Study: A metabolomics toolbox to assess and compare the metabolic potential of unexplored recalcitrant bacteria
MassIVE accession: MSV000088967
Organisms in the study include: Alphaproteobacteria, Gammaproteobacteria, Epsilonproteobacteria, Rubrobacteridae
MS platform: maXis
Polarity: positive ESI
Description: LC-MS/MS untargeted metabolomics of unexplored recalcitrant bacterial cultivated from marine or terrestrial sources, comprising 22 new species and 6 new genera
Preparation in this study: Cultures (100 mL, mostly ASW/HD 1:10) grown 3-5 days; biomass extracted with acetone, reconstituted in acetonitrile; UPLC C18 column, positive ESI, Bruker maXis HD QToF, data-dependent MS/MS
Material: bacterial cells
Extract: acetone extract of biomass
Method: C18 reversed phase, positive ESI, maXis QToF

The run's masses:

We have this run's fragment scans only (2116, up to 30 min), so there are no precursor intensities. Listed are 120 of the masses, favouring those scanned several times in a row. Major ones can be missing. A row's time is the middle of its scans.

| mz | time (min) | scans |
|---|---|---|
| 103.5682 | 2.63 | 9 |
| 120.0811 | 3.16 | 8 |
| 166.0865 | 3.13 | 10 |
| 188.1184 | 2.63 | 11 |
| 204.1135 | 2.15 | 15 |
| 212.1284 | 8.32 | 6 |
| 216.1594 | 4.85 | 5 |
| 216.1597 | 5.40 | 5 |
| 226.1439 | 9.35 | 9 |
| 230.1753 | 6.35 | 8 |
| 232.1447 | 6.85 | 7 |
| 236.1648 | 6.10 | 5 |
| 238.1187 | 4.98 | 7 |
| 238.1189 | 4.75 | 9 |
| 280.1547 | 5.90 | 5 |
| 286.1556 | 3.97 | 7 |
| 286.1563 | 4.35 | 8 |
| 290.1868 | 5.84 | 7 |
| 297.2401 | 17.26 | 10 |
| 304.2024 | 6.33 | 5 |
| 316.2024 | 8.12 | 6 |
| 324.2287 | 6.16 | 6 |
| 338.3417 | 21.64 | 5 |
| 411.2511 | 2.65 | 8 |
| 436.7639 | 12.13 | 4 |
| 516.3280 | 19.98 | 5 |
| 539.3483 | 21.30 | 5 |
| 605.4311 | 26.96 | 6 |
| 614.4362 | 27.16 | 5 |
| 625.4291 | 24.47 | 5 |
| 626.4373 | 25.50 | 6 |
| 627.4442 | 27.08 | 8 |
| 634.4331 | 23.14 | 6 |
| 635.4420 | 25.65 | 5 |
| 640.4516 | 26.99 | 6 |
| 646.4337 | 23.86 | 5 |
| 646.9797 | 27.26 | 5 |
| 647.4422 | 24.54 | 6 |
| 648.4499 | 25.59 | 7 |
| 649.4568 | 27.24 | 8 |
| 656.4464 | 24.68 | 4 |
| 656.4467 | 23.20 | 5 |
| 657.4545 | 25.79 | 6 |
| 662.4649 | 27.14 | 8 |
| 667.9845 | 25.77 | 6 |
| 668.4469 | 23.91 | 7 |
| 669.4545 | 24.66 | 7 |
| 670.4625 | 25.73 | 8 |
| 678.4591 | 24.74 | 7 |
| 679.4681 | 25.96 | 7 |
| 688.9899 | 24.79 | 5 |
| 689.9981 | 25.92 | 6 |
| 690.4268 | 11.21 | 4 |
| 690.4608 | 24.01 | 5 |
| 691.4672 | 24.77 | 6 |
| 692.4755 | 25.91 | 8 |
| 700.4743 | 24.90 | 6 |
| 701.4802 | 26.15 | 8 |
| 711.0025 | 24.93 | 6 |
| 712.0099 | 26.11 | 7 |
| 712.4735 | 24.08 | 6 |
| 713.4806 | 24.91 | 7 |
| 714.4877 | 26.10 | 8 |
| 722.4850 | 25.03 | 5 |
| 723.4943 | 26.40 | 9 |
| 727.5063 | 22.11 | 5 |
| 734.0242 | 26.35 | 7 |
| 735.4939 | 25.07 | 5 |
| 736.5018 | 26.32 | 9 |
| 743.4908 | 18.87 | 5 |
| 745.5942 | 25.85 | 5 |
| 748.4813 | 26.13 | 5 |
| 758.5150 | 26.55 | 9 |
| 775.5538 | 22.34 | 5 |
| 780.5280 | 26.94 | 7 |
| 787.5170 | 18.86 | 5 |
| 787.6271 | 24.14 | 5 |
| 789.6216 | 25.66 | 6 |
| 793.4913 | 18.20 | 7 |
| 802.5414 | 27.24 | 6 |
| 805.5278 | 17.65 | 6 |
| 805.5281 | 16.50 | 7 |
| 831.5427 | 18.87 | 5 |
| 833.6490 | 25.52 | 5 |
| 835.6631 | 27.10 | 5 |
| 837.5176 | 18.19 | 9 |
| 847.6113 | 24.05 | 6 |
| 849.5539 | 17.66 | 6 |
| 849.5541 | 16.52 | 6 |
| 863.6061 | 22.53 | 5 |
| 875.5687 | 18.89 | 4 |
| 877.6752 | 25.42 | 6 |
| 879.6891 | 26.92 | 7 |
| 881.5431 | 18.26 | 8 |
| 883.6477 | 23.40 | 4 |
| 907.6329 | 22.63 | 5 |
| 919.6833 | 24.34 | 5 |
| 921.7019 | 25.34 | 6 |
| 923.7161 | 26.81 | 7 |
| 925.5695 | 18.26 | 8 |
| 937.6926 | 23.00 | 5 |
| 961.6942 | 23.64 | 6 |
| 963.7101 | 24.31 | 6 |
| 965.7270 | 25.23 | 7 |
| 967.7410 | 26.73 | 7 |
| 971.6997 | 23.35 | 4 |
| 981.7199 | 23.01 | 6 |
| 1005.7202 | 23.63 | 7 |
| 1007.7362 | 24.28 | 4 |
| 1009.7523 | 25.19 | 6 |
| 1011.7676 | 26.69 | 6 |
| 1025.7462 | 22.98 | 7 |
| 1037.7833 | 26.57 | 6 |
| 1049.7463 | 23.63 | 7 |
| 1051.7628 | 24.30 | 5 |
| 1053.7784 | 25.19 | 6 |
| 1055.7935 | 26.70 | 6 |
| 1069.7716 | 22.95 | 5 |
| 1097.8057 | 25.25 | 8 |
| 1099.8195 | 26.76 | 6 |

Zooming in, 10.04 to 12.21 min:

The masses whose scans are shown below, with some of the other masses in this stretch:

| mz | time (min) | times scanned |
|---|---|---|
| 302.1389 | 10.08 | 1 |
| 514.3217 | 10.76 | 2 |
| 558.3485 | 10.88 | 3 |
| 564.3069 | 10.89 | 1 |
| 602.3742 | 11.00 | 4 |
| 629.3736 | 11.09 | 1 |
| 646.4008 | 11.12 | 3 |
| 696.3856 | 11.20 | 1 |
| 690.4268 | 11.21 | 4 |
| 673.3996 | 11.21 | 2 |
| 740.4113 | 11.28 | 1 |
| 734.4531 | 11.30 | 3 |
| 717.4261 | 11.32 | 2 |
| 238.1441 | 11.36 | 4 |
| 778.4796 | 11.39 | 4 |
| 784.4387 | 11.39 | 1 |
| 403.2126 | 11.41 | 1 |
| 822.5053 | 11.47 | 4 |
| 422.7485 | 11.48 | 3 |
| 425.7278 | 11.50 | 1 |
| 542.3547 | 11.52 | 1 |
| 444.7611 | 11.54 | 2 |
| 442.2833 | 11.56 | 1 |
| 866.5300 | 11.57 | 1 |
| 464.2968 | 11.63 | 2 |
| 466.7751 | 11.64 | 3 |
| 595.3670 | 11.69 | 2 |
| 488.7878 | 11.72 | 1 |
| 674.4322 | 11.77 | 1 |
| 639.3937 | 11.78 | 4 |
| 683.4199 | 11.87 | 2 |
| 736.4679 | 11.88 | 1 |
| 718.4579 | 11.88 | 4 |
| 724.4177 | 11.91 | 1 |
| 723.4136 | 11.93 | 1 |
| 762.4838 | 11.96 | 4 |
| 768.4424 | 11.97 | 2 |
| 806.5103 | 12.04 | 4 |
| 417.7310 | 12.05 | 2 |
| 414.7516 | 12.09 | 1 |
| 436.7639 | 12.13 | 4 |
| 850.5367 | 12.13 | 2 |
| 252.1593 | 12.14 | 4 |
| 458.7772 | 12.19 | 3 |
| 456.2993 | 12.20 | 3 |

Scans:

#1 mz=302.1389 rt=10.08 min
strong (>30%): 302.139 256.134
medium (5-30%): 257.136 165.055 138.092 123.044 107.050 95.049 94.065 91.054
Likely formula C17H19NO4 ([M+H]+, ion C17H20NO4+). Confidence 0.99.
Peaks: m/z 302.139 C17H20NO4+ precursor; m/z 256.134 C16H18NO2+ (CH2O2 lost); m/z 165.055 C9H9O3+; m/z 138.092 C8H12NO+; m/z 123.044 C7H7O2+; m/z 107.050 C7H7O+; m/z 95.049 C6H7O+; m/z 94.065 C6H8N+; m/z 91.054 C7H7+

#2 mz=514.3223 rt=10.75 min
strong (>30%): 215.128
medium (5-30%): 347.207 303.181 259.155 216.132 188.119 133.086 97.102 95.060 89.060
Likely formula C23H44O11 ([M+NH4]+, ion C23H48NO11+). Confidence 0.86.
Possible structures for C23H44O11 [M+NH4]+ (probability): O=C(O)CCCCCCCC(=O)OCCOCCOCCOCCOCCOCCOCCO (in silico) 0.15; O=C(CCCCCCCC(=O)OCCOCCOCCOCCO)OCCOCCOCCO (in silico) 0.07; something else 0.78
Peaks: m/z 259.155 C13H23O5+; m/z 215.128 C11H19O4+; m/z 133.086 C6H13O3+; m/z 97.102 C7H13+; m/z 89.060 C4H9O2+

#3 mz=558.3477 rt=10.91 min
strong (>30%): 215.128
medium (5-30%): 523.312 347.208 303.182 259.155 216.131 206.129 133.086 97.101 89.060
Ion formula C25H52NO12+; adduct and structure open. Confidence 1.00.
Peaks: m/z 523.312 C25H47O11+ (H2O + NH3 lost); m/z 303.182 C18H25NO3+•; m/z 259.155 C13H23O5+; m/z 215.128 C11H19O4+; m/z 133.086 C6H13O3+; m/z 97.101 C7H13+; m/z 89.060 C4H9O2+

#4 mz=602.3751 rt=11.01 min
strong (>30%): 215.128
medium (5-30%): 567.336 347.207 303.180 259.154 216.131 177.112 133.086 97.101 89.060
Likely formula C27H52O13 ([M+NH4]+, ion C27H56NO13+). Confidence 0.97.
Possible structures for C27H52O13 [M+NH4]+ (probability): O=C(O)CCCCCCCC(=O)OCCOCCOCCOCCOCCOCCOCCOCCOCCO (in silico) 0.15; O=C(CCCCCCCC(=O)OCCOCCOCCOCCOCCO)OCCOCCOCCOCCO (in silico) 0.07; something else 0.78
Peaks: m/z 567.336 C27H51O12+ (H2O + NH3 lost); m/z 303.180 C15H27O6+; m/z 259.154 C13H23O5+; m/z 215.128 C11H19O4+; m/z 177.112 C8H17O4+; m/z 133.086 C6H13O3+; m/z 97.101 C7H13+; m/z 89.060 C4H9O2+

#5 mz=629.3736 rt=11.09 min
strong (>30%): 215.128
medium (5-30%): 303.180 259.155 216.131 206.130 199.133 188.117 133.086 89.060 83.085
Ion formula C29H57O14+; adduct and structure open. Confidence 0.95.
Peaks: m/z 303.180 C15H27O6+; m/z 259.155 C13H23O5+; m/z 215.128 C11H19O4+; m/z 199.133 C11H19O3+; m/z 133.086 C6H13O3+; m/z 89.060 C4H9O2+; m/z 83.085 C6H11+

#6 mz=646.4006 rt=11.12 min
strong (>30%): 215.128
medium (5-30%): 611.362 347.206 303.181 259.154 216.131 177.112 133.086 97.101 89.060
Likely formula C29H56O14 ([M+NH4]+, ion C29H60NO14+). Confidence 0.97.
Possible structures for C29H56O14 [M+NH4]+ (probability): O=C(O)CCCCCCCC(=O)OCCOCCOCCOCCOCCOCCOCCOCCOCCOCCO (in silico) 0.16; something else 0.84
Peaks: m/z 611.362 C29H55O13+ (H2O + NH3 lost); m/z 347.206 C17H31O7+; m/z 303.181 C15H27O6+; m/z 259.154 C13H23O5+; m/z 215.128 C11H19O4+; m/z 177.112 C8H17O4+; m/z 133.086 C6H13O3+; m/z 97.101 C7H13+; m/z 89.060 C4H9O2+

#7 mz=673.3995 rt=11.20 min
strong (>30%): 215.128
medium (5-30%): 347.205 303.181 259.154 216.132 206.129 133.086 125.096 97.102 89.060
Ion formula C31H61O15+; adduct and structure open. Confidence 0.97.
Peaks: m/z 347.205 C17H31O7+; m/z 303.181 C15H27O6+; m/z 259.154 C13H23O5+; m/z 215.128 C11H19O4+; m/z 133.086 C6H13O3+; m/z 125.096 C8H13O+; m/z 97.102 C7H13+; m/z 89.060 C4H9O2+

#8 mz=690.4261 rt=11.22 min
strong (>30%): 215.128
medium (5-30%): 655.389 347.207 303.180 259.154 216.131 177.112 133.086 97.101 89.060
Likely formula C31H60O15 ([M+NH4]+, ion C31H64NO15+). Confidence 0.92.
Possible structures for C31H60O15 [M+NH4]+ (probability): O=C(O)CCCCCCCC(=O)OCCOCCOCCOCCOCCOCCOCCOCCOCCOCCOCCO (in silico) 0.19; something else 0.81
Peaks: m/z 655.389 C31H59O14+ (H2O + NH3 lost); m/z 347.207 C17H31O7+; m/z 303.180 C15H27O6+; m/z 259.154 C13H23O5+; m/z 215.128 C11H19O4+; m/z 177.112 C8H17O4+; m/z 133.086 C6H13O3+; m/z 97.101 C7H13+; m/z 89.060 C4H9O2+

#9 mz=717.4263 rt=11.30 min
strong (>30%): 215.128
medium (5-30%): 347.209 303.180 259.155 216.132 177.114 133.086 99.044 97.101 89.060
Ion formula C33H65O16+; adduct and structure open. Confidence 0.96.
Peaks: m/z 303.180 C15H27O6+; m/z 259.155 C13H23O5+; m/z 215.128 C11H19O4+; m/z 133.086 C6H13O3+; m/z 99.044 C5H7O2+; m/z 97.101 C7H13+; m/z 89.060 C4H9O2+

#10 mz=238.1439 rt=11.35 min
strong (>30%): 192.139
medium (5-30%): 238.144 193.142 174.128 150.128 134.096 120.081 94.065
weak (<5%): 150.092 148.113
Likely formula C13H19NO3 ([M+H]+, ion C13H20NO3+). Confidence 0.95.
Peaks: m/z 238.144 C13H20NO3+ precursor; m/z 192.139 C12H18NO+ (CH2O2 lost); m/z 174.128 C12H16N+ (CH2O2 + H2O lost); m/z 150.128 C10H16N+ (C3H4O3 lost); m/z 150.092 C9H12NO+ (C4H8O2 lost); m/z 148.113 C10H14N+ (C3H6O3 lost); m/z 134.096 C9H12N+; m/z 120.081 C8H10N+; m/z 94.065 C6H8N+

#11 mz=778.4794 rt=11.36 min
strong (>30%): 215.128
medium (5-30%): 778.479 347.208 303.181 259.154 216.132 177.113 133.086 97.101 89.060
Likely formula C35H68O17 ([M+NH4]+, ion C35H72NO17+). Confidence 0.96.
Possible structures for C35H68O17 [M+NH4]+ (probability): O=C(O)CCCCCCCC(=O)OCCOCCOCCOCCOCCOCCOCCOCCOCCOCCOCCOCCOCCO (in silico) 0.22; something else 0.78
Peaks: m/z 778.479 C35H72NO17+ precursor; m/z 347.208 C20H29NO4+•; m/z 303.181 C15H27O6+; m/z 259.154 C13H23O5+; m/z 215.128 C11H19O4+; m/z 177.113 C8H17O4+; m/z 133.086 C6H13O3+; m/z 97.101 C7H13+; m/z 89.060 C4H9O2+

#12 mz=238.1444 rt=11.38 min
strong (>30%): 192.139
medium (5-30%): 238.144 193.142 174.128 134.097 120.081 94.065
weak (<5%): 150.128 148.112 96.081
Likely formula C13H19NO3 ([M+H]+, ion C13H20NO3+). Confidence 0.95.
Peaks: m/z 238.144 C13H20NO3+ precursor; m/z 192.139 C12H18NO+ (CH2O2 lost); m/z 174.128 C12H16N+ (CH2O2 + H2O lost); m/z 150.128 C10H16N+ (C3H4O3 lost); m/z 148.112 C10H14N+ (C3H6O3 lost); m/z 134.097 C9H12N+; m/z 120.081 C8H10N+; m/z 94.065 C6H8N+

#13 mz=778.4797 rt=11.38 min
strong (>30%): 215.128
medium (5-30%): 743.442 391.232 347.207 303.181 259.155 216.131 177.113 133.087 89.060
Likely formula C35H68O17 ([M+NH4]+, ion C35H72NO17+). Confidence 0.96.
Possible structures for C35H68O17 [M+NH4]+ (probability): O=C(O)CCCCCCCC(=O)OCCOCCOCCOCCOCCOCCOCCOCCOCCOCCOCCOCCOCCO (in silico) 0.22; something else 0.78
Peaks: m/z 743.442 C35H67O16+ (H2O + NH3 lost); m/z 391.232 C19H35O8+; m/z 347.207 C17H31O7+; m/z 303.181 C15H27O6+; m/z 259.155 C13H23O5+; m/z 215.128 C11H19O4+; m/z 177.113 C8H17O4+; m/z 133.087 C6H13O3+; m/z 89.060 C4H9O2+

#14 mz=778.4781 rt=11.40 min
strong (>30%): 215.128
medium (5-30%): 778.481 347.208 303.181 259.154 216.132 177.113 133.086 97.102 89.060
Likely formula C35H68O17 ([M+NH4]+, ion C35H72NO17+). Confidence 0.96.
Possible structures for C35H68O17 [M+NH4]+ (probability): O=C(O)CCCCCCCC(=O)OCCOCCOCCOCCOCCOCCOCCOCCOCCOCCOCCOCCOCCO (in silico) 0.22; something else 0.78
Peaks: m/z 778.481 C35H72NO17+ precursor; m/z 347.208 C20H29NO4+•; m/z 303.181 C15H27O6+; m/z 259.154 C13H23O5+; m/z 215.128 C11H19O4+; m/z 177.113 C8H17O4+; m/z 133.086 C6H13O3+; m/z 97.102 C7H13+; m/z 89.060 C4H9O2+

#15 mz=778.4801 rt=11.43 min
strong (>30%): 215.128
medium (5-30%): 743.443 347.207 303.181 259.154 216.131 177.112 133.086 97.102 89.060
Likely formula C35H68O17 ([M+NH4]+, ion C35H72NO17+). Confidence 0.96.
Possible structures for C35H68O17 [M+NH4]+ (probability): O=C(O)CCCCCCCC(=O)OCCOCCOCCOCCOCCOCCOCCOCCOCCOCCOCCOCCOCCO (in silico) 0.22; something else 0.78
Peaks: m/z 743.443 C35H67O16+ (H2O + NH3 lost); m/z 347.207 C17H31O7+; m/z 303.181 C15H27O6+; m/z 259.154 C13H23O5+; m/z 215.128 C11H19O4+; m/z 177.112 C8H17O4+; m/z 133.086 C6H13O3+; m/z 97.102 C7H13+; m/z 89.060 C4H9O2+

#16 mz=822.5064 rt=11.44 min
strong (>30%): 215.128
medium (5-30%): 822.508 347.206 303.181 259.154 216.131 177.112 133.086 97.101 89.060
Likely formula C37H72O18 ([M+NH4]+, ion C37H76NO18+). Confidence 0.93.
Possible structures for C37H72O18 [M+NH4]+ (probability): O=C(O)CCCCCCCC(=O)OCCOCCOCCOCCOCCOCCOCCOCCOCCOCCOCCOCCOCCOCCO (in silico) 0.17; something else 0.83
Peaks: m/z 822.508 C37H76NO18+ precursor; m/z 347.206 C17H31O7+; m/z 303.181 C15H27O6+; m/z 259.154 C13H23O5+; m/z 215.128 C11H19O4+; m/z 177.112 C8H17O4+; m/z 133.086 C6H13O3+; m/z 97.101 C7H13+; m/z 89.060 C4H9O2+

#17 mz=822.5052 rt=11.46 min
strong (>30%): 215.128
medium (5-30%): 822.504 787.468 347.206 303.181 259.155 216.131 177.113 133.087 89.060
Likely formula C37H72O18 ([M+NH4]+, ion C37H76NO18+). Confidence 0.93.
Possible structures for C37H72O18 [M+NH4]+ (probability): O=C(O)CCCCCCCC(=O)OCCOCCOCCOCCOCCOCCOCCOCCOCCOCCOCCOCCOCCOCCO (in silico) 0.17; something else 0.83
Peaks: m/z 822.504 C37H76NO18+ precursor; m/z 787.468 C37H71O17+ (H2O + NH3 lost); m/z 347.206 C17H31O7+; m/z 303.181 C15H27O6+; m/z 259.155 C13H23O5+; m/z 215.128 C11H19O4+; m/z 177.113 C8H17O4+; m/z 133.087 C6H13O3+; m/z 89.060 C4H9O2+

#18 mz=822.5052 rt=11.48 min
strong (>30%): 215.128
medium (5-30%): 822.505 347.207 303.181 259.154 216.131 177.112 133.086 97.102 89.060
Likely formula C37H72O18 ([M+NH4]+, ion C37H76NO18+). Confidence 0.93.
Possible structures for C37H72O18 [M+NH4]+ (probability): O=C(O)CCCCCCCC(=O)OCCOCCOCCOCCOCCOCCOCCOCCOCCOCCOCCOCCOCCOCCO (in silico) 0.17; something else 0.83
Peaks: m/z 822.505 C37H76NO18+ precursor; m/z 347.207 C17H31O7+; m/z 303.181 C15H27O6+; m/z 259.154 C13H23O5+; m/z 215.128 C11H19O4+; m/z 177.112 C8H17O4+; m/z 133.086 C6H13O3+; m/z 97.102 C7H13+; m/z 89.060 C4H9O2+

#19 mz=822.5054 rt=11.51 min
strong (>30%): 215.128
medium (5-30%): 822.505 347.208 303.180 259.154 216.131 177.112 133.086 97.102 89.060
Likely formula C37H72O18 ([M+NH4]+, ion C37H76NO18+). Confidence 0.94.
Possible structures for C37H72O18 [M+NH4]+ (probability): O=C(O)CCCCCCCC(=O)OCCOCCOCCOCCOCCOCCOCCOCCOCCOCCOCCOCCOCCOCCO (in silico) 0.17; something else 0.83
Peaks: m/z 822.505 C37H76NO18+ precursor; m/z 347.208 C17H31O7+; m/z 303.180 C15H27O6+; m/z 259.154 C13H23O5+; m/z 215.128 C11H19O4+; m/z 177.112 C8H17O4+; m/z 133.086 C6H13O3+; m/z 97.102 C7H13+; m/z 89.060 C4H9O2+

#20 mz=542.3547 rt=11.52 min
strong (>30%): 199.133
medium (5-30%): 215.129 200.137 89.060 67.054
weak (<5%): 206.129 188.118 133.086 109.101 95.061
Likely formula C25H48O11 ([M+NH4]+, ion C25H52NO11+). Confidence 0.72.
Peaks: m/z 215.129 C11H19O4+; m/z 199.133 C11H19O3+; m/z 133.086 C6H13O3+; m/z 109.101 C8H13+; m/z 89.060 C4H9O2+; m/z 67.054 C5H7+

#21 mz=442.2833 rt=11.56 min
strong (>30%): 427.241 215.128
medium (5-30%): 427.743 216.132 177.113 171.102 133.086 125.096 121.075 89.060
Small ions: 171.102 C9H15O3+, 133.086 C6H13O3+, 125.096 C8H13O+, 89.060 C4H9O2+. No confident formula. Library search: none.

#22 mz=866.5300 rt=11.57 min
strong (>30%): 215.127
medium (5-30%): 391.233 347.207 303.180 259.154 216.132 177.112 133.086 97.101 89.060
Likely formula C39H76O19 ([M+NH4]+, ion C39H80NO19+). Confidence 0.95.
Possible structures for C39H76O19 [M+NH4]+ (probability): O=C(O)CCCCCCCC(=O)OCCOCCOCCOCCOCCOCCOCCOCCOCCOCCOCCOCCOCCOCCOCCO (in silico) 0.20; something else 0.80
Peaks: m/z 391.233 C19H35O8+; m/z 347.207 C17H31O7+; m/z 303.180 C15H27O6+; m/z 259.154 C13H23O5+; m/z 215.127 C11H19O4+; m/z 177.112 C8H17O4+; m/z 133.086 C6H13O3+; m/z 97.101 C7H13+; m/z 89.060 C4H9O2+

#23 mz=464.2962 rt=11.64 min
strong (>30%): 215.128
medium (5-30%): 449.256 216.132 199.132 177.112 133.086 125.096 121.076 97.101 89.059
Small ions: 133.086 C6H13O3+, 125.096 C8H13O+, 121.076 C7H9N2+, 97.101 C7H13+, 89.059 C4H9O2+. No confident formula. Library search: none.

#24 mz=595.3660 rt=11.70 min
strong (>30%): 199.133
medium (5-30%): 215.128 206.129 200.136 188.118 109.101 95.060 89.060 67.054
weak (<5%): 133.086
Small ions: 109.101 C8H13+, 95.060 C5H7N2+, 89.060 C4H9O2+, 67.054 C5H7+. No confident formula. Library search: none.

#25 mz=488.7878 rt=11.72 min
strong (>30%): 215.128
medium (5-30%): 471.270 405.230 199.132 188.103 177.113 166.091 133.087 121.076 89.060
Small ions: 133.087 C6H13O3+, 121.076 C7H9N2+, 89.060 C4H9O2+. No confident formula. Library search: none.

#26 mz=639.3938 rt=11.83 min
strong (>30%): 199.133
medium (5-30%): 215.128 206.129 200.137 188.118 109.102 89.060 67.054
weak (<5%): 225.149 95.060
Small ions: 89.060 C4H9O2+, 67.054 C5H7+. No confident formula. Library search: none.

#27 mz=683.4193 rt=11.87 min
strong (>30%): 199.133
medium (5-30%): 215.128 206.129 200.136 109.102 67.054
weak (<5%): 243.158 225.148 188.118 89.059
Small ions: 109.102 C8H13+, 67.054 C5H7+. No confident formula. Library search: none.

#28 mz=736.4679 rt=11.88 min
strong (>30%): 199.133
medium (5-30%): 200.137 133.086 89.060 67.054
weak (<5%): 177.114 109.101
Small ions: 133.086 C6H13O3+, 89.060 C4H9O2+, 67.054 C5H7+. No confident formula. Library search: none.

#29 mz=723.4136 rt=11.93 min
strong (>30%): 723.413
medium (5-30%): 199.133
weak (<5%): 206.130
Ion formula probably C33H64NaO15+. Another ion of the same compound would help confirm this. Confidence 0.81.
Peaks: m/z 723.413 C33H64NaO15+ precursor; m/z 206.130 C13H18O2+•; m/z 199.133 C11H19O3+

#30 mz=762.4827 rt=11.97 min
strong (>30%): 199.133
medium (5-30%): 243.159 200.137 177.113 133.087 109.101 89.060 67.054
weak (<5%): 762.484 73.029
Ion formula probably C35H72NO16+. Confidence 0.57.
Peaks: m/z 762.484 C35H72NO16+ precursor; m/z 243.159 C13H23O4+; m/z 199.133 C11H19O3+; m/z 177.113 C8H17O4+; m/z 133.087 C6H13O3+; m/z 109.101 C8H13+; m/z 89.060 C4H9O2+; m/z 67.054 C5H7+

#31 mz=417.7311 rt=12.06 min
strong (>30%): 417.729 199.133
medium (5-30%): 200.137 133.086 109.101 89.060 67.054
Small ions: 133.086 C6H13O3+, 109.101 C8H13+, 89.060 C4H9O2+, 67.054 C5H7+. No confident formula. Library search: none.

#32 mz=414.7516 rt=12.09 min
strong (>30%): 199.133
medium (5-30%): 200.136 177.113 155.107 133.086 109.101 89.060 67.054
Small ions: 155.107 C9H15O2+, 133.086 C6H13O3+, 109.101 C8H13+, 89.060 C4H9O2+, 67.054 C5H7+. No confident formula. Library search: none.

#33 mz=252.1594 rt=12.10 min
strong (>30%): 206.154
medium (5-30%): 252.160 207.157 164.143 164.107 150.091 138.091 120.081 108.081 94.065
Likely formula C14H21NO3 ([M+H]+, ion C14H22NO3+). Confidence 0.99.
Peaks: m/z 252.160 C14H22NO3+ precursor; m/z 206.154 C13H20NO+ (CH2O2 lost); m/z 164.143 C11H18N+ (C3H4O3 lost); m/z 164.107 C10H14NO+ (C4H8O2 lost); m/z 150.091 C9H12NO+; m/z 138.091 C8H12NO+; m/z 120.081 C8H10N+; m/z 108.081 C7H10N+; m/z 94.065 C6H8N+

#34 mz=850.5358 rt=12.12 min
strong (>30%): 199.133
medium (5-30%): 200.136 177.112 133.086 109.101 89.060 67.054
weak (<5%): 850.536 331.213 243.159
Small ions: 133.086 C6H13O3+, 109.101 C8H13+, 89.060 C4H9O2+, 67.054 C5H7+. No confident formula. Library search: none.

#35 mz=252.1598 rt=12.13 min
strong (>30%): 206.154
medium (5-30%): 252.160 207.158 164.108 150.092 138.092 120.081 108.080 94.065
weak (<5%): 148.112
Likely formula C14H21NO3 ([M+H]+, ion C14H22NO3+). Confidence 0.98.
Peaks: m/z 252.160 C14H22NO3+ precursor; m/z 206.154 C13H20NO+ (CH2O2 lost); m/z 164.108 C10H14NO+ (C4H8O2 lost); m/z 150.092 C9H12NO+; m/z 148.112 C10H14N+; m/z 138.092 C8H12NO+; m/z 120.081 C8H10N+; m/z 108.080 C7H10N+; m/z 94.065 C6H8N+

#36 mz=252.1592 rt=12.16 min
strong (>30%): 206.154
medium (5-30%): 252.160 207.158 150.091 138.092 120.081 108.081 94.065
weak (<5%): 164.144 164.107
Likely formula C14H21NO3 ([M+H]+, ion C14H22NO3+). Confidence 0.98.
Peaks: m/z 252.160 C14H22NO3+ precursor; m/z 206.154 C13H20NO+ (CH2O2 lost); m/z 164.144 C11H18N+ (C3H4O3 lost); m/z 164.107 C10H14NO+ (C4H8O2 lost); m/z 150.091 C9H12NO+; m/z 138.092 C8H12NO+; m/z 120.081 C8H10N+; m/z 108.081 C7H10N+; m/z 94.065 C6H8N+

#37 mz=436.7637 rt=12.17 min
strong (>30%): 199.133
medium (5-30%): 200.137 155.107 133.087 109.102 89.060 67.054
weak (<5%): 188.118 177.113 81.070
Small ions: 155.107 C9H15O2+, 133.087 C6H13O3+, 109.102 C8H13+, 89.060 C4H9O2+, 67.054 C5H7+. No confident formula. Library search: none.

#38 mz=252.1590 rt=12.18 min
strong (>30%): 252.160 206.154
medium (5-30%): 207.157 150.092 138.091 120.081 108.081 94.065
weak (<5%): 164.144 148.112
Likely formula C14H21NO3 ([M+H]+, ion C14H22NO3+). Confidence 0.99.
Peaks: m/z 252.160 C14H22NO3+ precursor; m/z 206.154 C13H20NO+ (CH2O2 lost); m/z 164.144 C11H18N+ (C3H4O3 lost); m/z 150.092 C9H12NO+; m/z 148.112 C10H14N+; m/z 138.091 C8H12NO+; m/z 120.081 C8H10N+; m/z 108.081 C7H10N+; m/z 94.065 C6H8N+

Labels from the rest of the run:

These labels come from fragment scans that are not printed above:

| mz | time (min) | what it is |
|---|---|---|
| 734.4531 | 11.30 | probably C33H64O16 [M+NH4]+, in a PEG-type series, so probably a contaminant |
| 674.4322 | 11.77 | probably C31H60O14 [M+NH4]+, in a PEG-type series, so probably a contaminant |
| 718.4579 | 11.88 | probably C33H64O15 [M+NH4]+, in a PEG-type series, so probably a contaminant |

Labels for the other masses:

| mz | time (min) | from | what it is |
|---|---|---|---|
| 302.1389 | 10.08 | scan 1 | probably C17H19NO4 [M+H]+ |
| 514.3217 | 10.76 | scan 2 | probably C23H44O11 [M+NH4]+, in a PEG-type series, so probably a contaminant |
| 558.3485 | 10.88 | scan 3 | C25H52NO12+, in a PEG-type series, so probably a contaminant |
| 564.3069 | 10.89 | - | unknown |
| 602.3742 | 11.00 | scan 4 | probably C27H52O13 [M+NH4]+, in a PEG-type series, so probably a contaminant |
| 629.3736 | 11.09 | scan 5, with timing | probably [M+H]+ of the molecule that gives 646.4008 (C29H56O14), in a PEG-type series, so probably a contaminant |
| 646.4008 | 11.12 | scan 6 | probably C29H56O14 [M+NH4]+, in a PEG-type series, so probably a contaminant |
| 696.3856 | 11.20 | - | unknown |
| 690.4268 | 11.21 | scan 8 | probably C31H60O15 [M+NH4]+, in a PEG-type series, so probably a contaminant |
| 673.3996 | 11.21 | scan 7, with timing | probably [M+H]+ of the molecule that gives 690.4268 (C31H60O15), in a PEG-type series, so probably a contaminant |
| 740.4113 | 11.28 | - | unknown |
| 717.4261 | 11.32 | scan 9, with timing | probably [M+H]+ of the molecule that gives 734.4531 (C33H64O16), in a PEG-type series, so probably a contaminant |
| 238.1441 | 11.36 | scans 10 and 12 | probably C13H19NO3 [M+H]+ |
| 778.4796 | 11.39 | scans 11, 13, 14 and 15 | probably C35H68O17 [M+NH4]+, in a PEG-type series, so probably a contaminant |
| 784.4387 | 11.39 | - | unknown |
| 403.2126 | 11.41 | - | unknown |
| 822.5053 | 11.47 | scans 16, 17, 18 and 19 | probably C37H72O18 [M+NH4]+, in a PEG-type series, so probably a contaminant |
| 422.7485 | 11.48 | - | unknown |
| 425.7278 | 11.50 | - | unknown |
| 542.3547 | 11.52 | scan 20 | probably C25H48O11 [M+NH4]+ |
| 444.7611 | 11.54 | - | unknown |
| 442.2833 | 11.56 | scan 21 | unknown |
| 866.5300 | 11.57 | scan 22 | probably C39H76O19 [M+NH4]+, in a PEG-type series, so probably a contaminant |
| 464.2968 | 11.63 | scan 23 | unknown |
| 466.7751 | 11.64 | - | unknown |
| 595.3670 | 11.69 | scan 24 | unknown |
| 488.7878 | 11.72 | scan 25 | unknown |
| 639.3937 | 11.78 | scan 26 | unknown |
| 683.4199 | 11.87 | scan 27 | unknown |
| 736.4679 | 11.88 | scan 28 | unknown |
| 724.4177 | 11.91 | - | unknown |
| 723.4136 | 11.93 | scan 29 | tentatively C33H64NaO15+ |
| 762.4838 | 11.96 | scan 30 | tentatively C35H72NO16+, in a PEG-type series, so probably a contaminant |
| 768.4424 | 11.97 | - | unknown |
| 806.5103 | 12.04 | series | likely a PEG-type polymer or detergent, in a series 44.026 Da apart in neutral mass |
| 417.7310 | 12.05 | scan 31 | unknown |
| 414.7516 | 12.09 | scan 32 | unknown |
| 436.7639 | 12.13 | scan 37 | unknown |
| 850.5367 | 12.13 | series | likely a PEG-type polymer or detergent, in a series 44.026 Da apart in neutral mass |
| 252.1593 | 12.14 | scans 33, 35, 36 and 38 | probably C14H21NO3 [M+H]+ |
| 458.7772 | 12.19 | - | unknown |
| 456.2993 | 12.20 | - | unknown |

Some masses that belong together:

- At 11.12 min, 2 masses probably come from one molecule, C29H56O14, in a PEG-type series, so probably a contaminant: 646.4008 [M+NH4]+ and 629.3736 [M+H]+.
- At 11.21 min, 2 masses probably come from one molecule, C31H60O15, in a PEG-type series, so probably a contaminant: 690.4268 [M+NH4]+ and 673.3996 [M+H]+.
- At 11.30 min, 2 masses probably come from one molecule, C33H64O16, in a PEG-type series, so probably a contaminant: 734.4531 [M+NH4]+ and 717.4261 [M+H]+.